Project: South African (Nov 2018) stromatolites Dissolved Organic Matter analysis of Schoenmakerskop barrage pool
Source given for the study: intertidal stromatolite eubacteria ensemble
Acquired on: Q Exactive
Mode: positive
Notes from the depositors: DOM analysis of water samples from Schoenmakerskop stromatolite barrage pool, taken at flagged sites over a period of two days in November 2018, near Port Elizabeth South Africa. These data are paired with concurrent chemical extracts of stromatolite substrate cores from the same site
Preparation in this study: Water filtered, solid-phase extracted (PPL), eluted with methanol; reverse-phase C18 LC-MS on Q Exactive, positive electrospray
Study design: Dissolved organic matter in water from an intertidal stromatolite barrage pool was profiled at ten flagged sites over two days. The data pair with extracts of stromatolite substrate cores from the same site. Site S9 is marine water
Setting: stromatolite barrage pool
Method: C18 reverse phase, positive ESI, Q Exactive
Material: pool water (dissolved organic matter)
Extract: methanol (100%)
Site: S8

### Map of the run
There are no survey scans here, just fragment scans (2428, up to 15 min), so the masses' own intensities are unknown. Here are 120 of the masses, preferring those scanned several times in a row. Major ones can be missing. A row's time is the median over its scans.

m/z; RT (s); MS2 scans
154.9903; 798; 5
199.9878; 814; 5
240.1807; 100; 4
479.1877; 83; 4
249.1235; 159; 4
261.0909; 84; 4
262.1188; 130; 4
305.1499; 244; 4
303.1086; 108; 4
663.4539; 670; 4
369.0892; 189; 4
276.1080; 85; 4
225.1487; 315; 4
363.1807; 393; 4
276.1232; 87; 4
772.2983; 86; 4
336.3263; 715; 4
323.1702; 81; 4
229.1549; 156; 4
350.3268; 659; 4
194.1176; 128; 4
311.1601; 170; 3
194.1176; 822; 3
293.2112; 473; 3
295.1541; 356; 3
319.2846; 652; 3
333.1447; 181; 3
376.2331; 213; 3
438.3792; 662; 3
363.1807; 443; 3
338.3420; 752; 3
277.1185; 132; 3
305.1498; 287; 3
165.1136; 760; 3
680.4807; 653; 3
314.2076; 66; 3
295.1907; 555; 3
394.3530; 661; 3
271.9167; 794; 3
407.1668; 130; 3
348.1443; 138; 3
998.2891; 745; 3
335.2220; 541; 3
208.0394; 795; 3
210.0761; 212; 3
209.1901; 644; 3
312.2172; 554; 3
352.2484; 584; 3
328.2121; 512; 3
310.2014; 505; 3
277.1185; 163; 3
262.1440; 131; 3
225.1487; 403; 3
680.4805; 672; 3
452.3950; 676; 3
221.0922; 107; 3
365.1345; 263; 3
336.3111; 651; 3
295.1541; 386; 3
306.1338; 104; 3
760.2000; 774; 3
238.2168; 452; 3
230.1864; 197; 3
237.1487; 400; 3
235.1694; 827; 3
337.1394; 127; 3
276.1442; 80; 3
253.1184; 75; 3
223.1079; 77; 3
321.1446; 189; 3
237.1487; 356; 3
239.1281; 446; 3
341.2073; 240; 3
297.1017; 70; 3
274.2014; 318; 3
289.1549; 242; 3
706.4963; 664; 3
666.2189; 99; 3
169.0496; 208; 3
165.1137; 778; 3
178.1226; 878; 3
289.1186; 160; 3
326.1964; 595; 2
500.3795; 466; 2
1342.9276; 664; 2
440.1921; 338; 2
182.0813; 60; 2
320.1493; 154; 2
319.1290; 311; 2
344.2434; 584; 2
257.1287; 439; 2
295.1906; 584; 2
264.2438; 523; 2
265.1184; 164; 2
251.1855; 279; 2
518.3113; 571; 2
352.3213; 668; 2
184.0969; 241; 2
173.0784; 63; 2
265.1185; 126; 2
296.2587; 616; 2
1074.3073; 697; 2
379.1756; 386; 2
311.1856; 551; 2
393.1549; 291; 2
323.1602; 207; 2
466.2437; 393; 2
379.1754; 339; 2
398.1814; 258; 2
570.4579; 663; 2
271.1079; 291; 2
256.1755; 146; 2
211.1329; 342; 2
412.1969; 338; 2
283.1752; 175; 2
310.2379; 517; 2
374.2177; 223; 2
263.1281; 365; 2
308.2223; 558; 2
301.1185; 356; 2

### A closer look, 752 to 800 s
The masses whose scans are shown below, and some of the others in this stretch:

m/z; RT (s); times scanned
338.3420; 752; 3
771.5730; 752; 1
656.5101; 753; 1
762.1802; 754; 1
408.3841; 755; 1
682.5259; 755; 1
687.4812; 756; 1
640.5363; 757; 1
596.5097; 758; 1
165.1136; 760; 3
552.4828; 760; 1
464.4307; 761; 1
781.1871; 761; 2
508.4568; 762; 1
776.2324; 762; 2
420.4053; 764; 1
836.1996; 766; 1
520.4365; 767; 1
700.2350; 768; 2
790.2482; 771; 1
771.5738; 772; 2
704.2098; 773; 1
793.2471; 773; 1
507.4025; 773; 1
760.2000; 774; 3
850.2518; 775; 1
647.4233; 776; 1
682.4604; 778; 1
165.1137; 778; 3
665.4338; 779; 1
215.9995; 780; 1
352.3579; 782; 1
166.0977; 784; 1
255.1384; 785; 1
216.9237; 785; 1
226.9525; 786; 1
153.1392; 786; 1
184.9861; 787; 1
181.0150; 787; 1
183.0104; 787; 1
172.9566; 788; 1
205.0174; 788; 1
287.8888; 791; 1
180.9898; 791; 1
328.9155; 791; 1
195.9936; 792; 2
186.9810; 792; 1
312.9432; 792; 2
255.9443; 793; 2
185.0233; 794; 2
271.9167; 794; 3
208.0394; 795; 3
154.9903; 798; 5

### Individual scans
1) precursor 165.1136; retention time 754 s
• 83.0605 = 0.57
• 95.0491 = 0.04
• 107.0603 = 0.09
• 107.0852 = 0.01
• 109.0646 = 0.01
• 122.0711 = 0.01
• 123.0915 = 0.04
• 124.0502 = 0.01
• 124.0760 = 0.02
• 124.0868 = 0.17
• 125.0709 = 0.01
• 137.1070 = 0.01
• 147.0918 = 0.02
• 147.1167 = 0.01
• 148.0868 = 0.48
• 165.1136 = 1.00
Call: The ion is C8H13N4+.
Assigned peaks:
165.1136: precursor
148.0868: C8H10N3+
124.0868: C6H10N3+
123.0915: C7H11N2+
107.0603: C6H7N2+
83.0605: C4H7N2+

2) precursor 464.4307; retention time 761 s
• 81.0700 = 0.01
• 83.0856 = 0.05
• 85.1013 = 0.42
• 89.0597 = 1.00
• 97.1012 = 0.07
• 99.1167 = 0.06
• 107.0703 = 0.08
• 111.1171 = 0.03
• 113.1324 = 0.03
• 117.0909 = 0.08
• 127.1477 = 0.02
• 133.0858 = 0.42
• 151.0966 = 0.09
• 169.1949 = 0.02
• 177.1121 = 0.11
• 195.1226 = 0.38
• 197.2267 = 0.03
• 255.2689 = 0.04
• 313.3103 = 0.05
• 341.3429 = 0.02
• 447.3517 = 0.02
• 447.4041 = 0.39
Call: Tentatively 2-[2-[2-(2-octadecoxyethoxy)ethoxy]ethoxy]ethanol, CCCCCCCCCCCCCCCCCCOCCOCCOCCOCCO or a related isomer (C26H54O5, [M+NH4]+). Likely class: Organooxygen compounds.
Assigned peaks:
447.4041: C26H55O5+
255.2689: C17H35O+
195.1226: C8H19O5+
151.0966: C6H15O4+
117.0909: C6H13O2+
107.0703: C4H11O3+
99.1167: C7H15+
97.1012: C7H13+
85.1013: C6H13+
83.0856: C6H11+

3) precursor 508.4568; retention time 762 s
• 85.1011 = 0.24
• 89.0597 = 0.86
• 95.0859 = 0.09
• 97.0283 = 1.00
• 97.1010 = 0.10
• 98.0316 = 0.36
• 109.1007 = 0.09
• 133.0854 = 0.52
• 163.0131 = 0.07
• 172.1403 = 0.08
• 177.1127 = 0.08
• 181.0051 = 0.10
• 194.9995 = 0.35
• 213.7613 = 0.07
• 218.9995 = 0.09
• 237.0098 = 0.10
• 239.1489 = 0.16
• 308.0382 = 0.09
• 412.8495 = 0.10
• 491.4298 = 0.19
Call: Tentatively 2-[2-[2-[2-(2-octadecoxyethoxy)ethoxy]ethoxy]ethoxy]ethanol, CCCCCCCCCCCCCCCCCCOCCOCCOCCOCCOCCO or a related isomer (C28H58O6, [M+NH4]+). Likely class: Organooxygen compounds.
Assigned peaks:
491.4298: C28H59O6+
239.1489: C10H23O6+
109.1007: C8H13+
97.1010: C7H13+
97.0283: C5H5O2+
95.0859: C7H11+
85.1011: C6H13+
Structure candidates for C28H58O6 [M+NH4]+, most likely first:
36% 2-[2-[2-[2-(2-octadecoxyethoxy)ethoxy]ethoxy]ethoxy]ethanol, CCCCCCCCCCCCCCCCCCOCCOCCOCCOCCOCCO
64% other

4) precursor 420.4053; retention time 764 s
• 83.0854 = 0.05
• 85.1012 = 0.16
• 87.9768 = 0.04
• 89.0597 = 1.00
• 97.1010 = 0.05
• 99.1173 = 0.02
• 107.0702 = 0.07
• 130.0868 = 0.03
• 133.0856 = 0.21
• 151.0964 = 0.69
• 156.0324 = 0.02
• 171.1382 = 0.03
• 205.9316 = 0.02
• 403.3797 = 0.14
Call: Tentatively 2-[2-(2-octadecoxyethoxy)ethoxy]ethanol, CCCCCCCCCCCCCCCCCCOCCOCCOCCO or a related isomer (C24H50O4, [M+NH4]+). Likely class: Organooxygen compounds.
Assigned peaks:
151.0964: C6H15O4+
107.0702: C4H11O3+
97.1010: C7H13+
85.1012: C6H13+
83.0854: C6H11+

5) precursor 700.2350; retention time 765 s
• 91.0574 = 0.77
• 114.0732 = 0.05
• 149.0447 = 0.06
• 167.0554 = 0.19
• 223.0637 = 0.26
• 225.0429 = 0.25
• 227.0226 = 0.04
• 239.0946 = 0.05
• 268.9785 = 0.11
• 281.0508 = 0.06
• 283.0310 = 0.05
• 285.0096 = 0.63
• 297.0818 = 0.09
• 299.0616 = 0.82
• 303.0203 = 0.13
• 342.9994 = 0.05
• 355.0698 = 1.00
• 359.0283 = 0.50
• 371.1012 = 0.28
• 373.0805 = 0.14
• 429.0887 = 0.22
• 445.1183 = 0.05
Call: Reads as siloxane background ion.

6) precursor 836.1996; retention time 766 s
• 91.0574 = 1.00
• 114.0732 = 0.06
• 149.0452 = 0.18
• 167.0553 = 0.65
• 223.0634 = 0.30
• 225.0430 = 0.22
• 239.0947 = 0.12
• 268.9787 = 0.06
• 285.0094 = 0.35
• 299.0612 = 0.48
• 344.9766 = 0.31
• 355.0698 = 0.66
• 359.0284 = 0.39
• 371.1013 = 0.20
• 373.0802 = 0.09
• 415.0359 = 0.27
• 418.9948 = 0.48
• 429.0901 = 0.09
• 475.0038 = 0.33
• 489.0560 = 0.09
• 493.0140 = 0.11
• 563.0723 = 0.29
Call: Reads as siloxane background ion.

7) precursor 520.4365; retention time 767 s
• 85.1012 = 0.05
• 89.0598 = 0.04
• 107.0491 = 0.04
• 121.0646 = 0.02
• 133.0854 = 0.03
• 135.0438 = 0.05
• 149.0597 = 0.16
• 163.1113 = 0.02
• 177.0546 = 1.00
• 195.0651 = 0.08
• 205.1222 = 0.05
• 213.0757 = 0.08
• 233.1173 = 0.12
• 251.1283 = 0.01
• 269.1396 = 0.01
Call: Likely formula C32H54O4 ([M+NH4]+, ion C32H58NO4+).
Assigned peaks:
233.1173: C14H17O3+
205.1222: C13H17O2+
195.0651: C10H11O4+
177.0546: C10H9O3+
149.0597: C9H9O2+
135.0438: C8H7O2+
107.0491: C7H7O+
85.1012: C6H13+

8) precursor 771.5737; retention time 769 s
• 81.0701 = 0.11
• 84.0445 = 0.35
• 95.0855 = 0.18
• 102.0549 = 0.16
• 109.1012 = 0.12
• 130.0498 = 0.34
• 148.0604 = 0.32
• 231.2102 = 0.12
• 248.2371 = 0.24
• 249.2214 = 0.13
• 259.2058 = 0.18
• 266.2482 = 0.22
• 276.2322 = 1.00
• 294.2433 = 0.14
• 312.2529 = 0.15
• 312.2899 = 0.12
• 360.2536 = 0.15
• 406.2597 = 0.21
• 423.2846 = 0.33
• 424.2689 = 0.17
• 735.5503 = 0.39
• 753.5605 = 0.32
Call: Likely formula C42H78N2O10 ([M+H]+, ion C42H79N2O10+).
Assigned peaks:
753.5605: C42H77N2O9+
735.5503: C42H75N2O8+
424.2689: C23H38NO6+
423.2846: C23H39N2O5+
406.2597: C23H36NO5+
360.2536: C22H34NO3+
312.2899: C19H38NO2+
312.2529: C18H34NO3+
294.2433: C18H32NO2+
276.2322: C18H30NO+
266.2482: C17H32NO+
259.2058: C18H27O+
249.2214: C17H29O+
248.2371: C17H30N+
231.2102: C17H27+
148.0604: C5H10NO4+
130.0498: C5H8NO3+
109.1012: C8H13+
102.0549: C4H8NO2+
95.0855: C7H11+
84.0445: C4H6NO+
81.0701: C6H9+

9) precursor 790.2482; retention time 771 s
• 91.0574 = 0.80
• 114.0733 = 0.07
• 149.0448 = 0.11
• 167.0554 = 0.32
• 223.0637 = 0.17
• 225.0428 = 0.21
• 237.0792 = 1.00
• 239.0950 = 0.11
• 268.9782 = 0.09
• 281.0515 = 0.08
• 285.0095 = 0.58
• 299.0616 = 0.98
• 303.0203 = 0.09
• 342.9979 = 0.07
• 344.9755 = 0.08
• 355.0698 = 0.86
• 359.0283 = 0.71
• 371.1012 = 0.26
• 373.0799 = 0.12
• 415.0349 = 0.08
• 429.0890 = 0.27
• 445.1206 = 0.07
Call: Reads as siloxane background ion.

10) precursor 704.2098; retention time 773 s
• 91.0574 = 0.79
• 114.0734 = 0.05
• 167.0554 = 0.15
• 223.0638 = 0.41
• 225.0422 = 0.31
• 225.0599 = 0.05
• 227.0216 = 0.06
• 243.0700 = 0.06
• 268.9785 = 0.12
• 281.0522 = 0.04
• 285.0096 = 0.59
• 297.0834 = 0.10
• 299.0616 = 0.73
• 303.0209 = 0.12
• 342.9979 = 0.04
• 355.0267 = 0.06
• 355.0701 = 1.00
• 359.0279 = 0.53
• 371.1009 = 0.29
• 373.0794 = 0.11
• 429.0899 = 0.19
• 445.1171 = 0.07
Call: Reads as siloxane background ion.

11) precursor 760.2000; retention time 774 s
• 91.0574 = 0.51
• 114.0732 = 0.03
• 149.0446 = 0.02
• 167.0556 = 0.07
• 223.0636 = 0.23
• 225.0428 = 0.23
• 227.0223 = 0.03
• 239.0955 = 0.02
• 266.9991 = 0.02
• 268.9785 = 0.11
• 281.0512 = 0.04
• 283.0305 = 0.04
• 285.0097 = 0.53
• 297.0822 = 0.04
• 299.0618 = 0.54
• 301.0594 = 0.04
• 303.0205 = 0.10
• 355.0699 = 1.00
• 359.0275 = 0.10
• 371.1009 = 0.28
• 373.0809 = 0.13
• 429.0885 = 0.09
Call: Reads as siloxane background ion.

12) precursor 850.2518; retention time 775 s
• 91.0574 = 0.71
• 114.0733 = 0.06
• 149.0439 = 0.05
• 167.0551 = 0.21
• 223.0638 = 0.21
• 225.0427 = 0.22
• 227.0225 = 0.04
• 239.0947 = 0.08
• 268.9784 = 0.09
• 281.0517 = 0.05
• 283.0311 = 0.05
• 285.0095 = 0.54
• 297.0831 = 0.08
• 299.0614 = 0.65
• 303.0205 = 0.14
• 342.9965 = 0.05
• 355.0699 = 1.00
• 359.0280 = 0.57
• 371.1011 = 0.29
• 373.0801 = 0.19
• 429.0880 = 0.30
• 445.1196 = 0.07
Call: Reads as siloxane background ion.

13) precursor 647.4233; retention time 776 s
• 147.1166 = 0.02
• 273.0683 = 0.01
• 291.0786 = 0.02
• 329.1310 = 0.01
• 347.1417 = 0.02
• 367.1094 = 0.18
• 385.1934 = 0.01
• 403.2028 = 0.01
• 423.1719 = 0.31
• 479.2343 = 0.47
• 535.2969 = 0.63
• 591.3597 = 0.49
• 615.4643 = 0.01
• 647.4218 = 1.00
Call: Losses from the precursor: C4H8 to 591.3597. Formula candidates: C41H60O4P+, score 0.29; C31H59N4O10+, score 0.14. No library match.

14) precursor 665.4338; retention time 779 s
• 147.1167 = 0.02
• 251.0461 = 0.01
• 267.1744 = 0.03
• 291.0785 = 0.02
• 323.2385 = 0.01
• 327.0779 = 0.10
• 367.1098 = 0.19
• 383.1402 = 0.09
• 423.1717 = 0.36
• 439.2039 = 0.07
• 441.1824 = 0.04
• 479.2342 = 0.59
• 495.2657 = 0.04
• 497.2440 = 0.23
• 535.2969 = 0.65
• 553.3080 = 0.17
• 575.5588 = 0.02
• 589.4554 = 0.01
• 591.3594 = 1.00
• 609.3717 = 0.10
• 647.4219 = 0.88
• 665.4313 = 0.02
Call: Losses from the precursor: H2O to 647.4219. Formula candidates: C41H62O5P+, score 0.43; C31H61N4O11+, score 0.41. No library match.

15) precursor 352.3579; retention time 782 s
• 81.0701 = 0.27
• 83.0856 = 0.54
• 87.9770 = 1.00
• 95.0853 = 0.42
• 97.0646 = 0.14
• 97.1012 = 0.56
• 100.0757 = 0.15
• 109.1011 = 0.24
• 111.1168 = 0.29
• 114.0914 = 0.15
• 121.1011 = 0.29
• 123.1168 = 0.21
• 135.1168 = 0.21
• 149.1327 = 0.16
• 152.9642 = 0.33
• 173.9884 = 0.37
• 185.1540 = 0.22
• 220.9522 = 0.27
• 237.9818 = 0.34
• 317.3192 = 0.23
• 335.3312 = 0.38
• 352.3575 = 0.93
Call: The ion is C23H46NO+.
Assigned peaks:
352.3575: precursor
335.3312: C23H43O+
317.3192: C23H41+
149.1327: C11H17+
135.1168: C10H15+
123.1168: C9H15+
114.0914: C6H12NO+
111.1168: C8H15+
109.1011: C8H13+
100.0757: C5H10NO+
97.1012: C7H13+
97.0646: C6H9O+
95.0853: C7H11+
83.0856: C6H11+
81.0701: C6H9+

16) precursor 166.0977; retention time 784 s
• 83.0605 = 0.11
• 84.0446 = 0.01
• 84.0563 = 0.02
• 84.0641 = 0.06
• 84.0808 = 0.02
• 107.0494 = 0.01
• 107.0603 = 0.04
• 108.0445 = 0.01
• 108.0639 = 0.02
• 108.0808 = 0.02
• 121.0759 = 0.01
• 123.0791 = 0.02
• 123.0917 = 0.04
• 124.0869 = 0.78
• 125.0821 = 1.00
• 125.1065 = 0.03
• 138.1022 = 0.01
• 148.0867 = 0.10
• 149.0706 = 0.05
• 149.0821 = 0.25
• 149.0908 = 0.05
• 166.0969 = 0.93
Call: Likely formula C8H11N3O ([M+H]+, ion C8H12N3O+).

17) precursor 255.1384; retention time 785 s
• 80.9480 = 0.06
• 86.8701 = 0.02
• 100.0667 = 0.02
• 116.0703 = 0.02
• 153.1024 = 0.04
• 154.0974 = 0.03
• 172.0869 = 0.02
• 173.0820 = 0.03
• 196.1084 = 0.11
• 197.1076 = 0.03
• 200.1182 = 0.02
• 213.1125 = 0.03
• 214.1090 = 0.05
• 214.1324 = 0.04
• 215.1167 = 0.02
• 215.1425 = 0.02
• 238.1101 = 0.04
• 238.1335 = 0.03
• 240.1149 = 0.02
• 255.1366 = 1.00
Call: Formula: undetermined. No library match.

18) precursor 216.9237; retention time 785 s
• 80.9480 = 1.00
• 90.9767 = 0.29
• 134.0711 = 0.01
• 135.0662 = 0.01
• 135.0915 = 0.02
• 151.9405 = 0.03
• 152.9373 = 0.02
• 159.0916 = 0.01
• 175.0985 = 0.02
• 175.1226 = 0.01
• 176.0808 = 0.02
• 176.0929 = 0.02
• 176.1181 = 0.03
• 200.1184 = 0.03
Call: Reads as inorganic or metal-containing ion.

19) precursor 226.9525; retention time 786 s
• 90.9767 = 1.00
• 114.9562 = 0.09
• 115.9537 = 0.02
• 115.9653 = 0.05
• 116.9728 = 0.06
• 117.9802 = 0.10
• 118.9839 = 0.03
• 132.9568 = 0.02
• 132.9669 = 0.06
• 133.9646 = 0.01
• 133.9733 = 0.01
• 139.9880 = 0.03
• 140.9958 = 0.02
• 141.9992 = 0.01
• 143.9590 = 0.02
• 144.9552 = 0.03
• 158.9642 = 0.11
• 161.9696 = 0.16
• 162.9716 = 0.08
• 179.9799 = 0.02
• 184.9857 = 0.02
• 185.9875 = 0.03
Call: Reads as salt cluster ion.

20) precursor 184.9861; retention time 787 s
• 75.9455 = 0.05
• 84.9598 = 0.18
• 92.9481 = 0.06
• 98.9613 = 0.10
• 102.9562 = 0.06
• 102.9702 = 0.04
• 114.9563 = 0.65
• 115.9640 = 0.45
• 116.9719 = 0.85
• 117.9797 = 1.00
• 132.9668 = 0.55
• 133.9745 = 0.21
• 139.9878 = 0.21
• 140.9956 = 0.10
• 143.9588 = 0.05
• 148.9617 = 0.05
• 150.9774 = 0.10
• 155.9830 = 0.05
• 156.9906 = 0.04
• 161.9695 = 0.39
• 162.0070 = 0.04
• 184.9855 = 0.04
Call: Reads as inorganic or metal-containing ion.

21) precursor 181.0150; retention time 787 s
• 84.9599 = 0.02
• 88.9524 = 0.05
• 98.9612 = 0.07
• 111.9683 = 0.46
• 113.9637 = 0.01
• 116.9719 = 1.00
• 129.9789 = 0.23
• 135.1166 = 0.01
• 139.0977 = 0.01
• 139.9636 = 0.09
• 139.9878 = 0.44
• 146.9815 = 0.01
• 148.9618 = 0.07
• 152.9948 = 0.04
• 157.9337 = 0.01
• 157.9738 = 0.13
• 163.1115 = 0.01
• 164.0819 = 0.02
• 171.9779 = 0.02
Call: Reads as inorganic or metal-containing ion.

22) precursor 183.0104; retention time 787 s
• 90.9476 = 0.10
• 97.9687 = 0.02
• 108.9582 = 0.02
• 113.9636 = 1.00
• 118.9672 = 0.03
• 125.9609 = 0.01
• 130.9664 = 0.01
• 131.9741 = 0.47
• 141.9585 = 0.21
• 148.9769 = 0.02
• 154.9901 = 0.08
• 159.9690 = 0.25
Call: Reads as inorganic or metal-containing ion.

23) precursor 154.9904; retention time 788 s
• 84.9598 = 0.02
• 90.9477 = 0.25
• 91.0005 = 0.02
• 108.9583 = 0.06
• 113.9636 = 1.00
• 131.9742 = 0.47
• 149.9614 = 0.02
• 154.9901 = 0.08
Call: Reads as inorganic or metal-containing ion.

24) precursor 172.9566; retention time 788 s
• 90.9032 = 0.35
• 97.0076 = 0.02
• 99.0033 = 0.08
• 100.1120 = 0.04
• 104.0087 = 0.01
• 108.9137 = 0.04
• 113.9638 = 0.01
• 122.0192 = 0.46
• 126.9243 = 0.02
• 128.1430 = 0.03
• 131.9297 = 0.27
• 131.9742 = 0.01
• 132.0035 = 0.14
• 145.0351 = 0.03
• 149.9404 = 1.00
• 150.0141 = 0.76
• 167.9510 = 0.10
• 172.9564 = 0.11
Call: Probably not a sample metabolite as such: iron adduct ion, FeC4H6N2Cl+.

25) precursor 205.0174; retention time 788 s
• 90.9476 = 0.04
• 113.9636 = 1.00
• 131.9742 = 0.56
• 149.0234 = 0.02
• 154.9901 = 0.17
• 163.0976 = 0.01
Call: Reads as inorganic or metal-containing ion.

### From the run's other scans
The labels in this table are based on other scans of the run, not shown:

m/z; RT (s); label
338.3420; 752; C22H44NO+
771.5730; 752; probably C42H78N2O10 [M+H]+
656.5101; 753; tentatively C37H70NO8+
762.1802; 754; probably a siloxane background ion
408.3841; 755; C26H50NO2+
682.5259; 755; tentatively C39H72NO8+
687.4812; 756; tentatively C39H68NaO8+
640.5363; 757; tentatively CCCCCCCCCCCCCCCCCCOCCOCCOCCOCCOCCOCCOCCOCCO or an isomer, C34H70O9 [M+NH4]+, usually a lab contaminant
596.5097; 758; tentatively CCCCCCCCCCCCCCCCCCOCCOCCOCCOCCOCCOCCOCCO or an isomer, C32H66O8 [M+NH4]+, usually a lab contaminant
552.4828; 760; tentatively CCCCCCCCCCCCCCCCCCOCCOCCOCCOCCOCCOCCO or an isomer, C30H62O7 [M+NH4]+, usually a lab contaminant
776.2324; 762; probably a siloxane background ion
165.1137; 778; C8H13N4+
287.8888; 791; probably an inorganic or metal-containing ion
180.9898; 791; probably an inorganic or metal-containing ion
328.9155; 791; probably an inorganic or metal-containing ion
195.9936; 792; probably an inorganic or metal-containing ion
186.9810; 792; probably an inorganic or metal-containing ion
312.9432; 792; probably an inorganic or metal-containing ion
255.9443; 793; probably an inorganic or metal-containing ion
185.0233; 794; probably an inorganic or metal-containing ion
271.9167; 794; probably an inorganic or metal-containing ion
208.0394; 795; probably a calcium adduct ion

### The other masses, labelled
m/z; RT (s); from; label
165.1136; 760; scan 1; C8H13N4+
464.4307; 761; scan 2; tentatively 2-[2-[2-(2-octadecoxyethoxy)ethoxy]ethoxy]ethanol or an isomer, C26H54O5 [M+NH4]+, usually a lab contaminant
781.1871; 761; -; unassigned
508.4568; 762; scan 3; tentatively 2-[2-[2-[2-(2-octadecoxyethoxy)ethoxy]ethoxy]ethoxy]ethanol or an isomer, C28H58O6 [M+NH4]+, usually a lab contaminant
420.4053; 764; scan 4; tentatively 2-[2-(2-octadecoxyethoxy)ethoxy]ethanol or an isomer, C24H50O4 [M+NH4]+, usually a lab contaminant
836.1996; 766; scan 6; probably a siloxane background ion
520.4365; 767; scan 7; probably C32H54O4 [M+NH4]+
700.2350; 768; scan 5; probably a siloxane background ion
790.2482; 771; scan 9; probably a siloxane background ion
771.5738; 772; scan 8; probably C42H78N2O10 [M+H]+
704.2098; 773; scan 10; probably a siloxane background ion
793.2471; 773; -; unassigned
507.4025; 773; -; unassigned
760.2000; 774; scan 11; probably a siloxane background ion
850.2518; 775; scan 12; probably a siloxane background ion
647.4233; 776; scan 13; unassigned
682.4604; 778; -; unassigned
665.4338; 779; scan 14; unassigned
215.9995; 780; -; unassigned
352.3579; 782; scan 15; C23H46NO+
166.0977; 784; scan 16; probably C8H11N3O [M+H]+
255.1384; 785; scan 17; unassigned
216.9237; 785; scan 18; probably an inorganic or metal-containing ion
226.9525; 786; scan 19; probably a salt cluster ion
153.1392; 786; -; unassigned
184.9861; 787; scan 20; probably an inorganic or metal-containing ion
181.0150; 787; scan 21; probably an inorganic or metal-containing ion
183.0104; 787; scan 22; probably an inorganic or metal-containing ion
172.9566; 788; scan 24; probably an iron adduct ion
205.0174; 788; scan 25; probably an inorganic or metal-containing ion
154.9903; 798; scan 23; probably an inorganic or metal-containing ion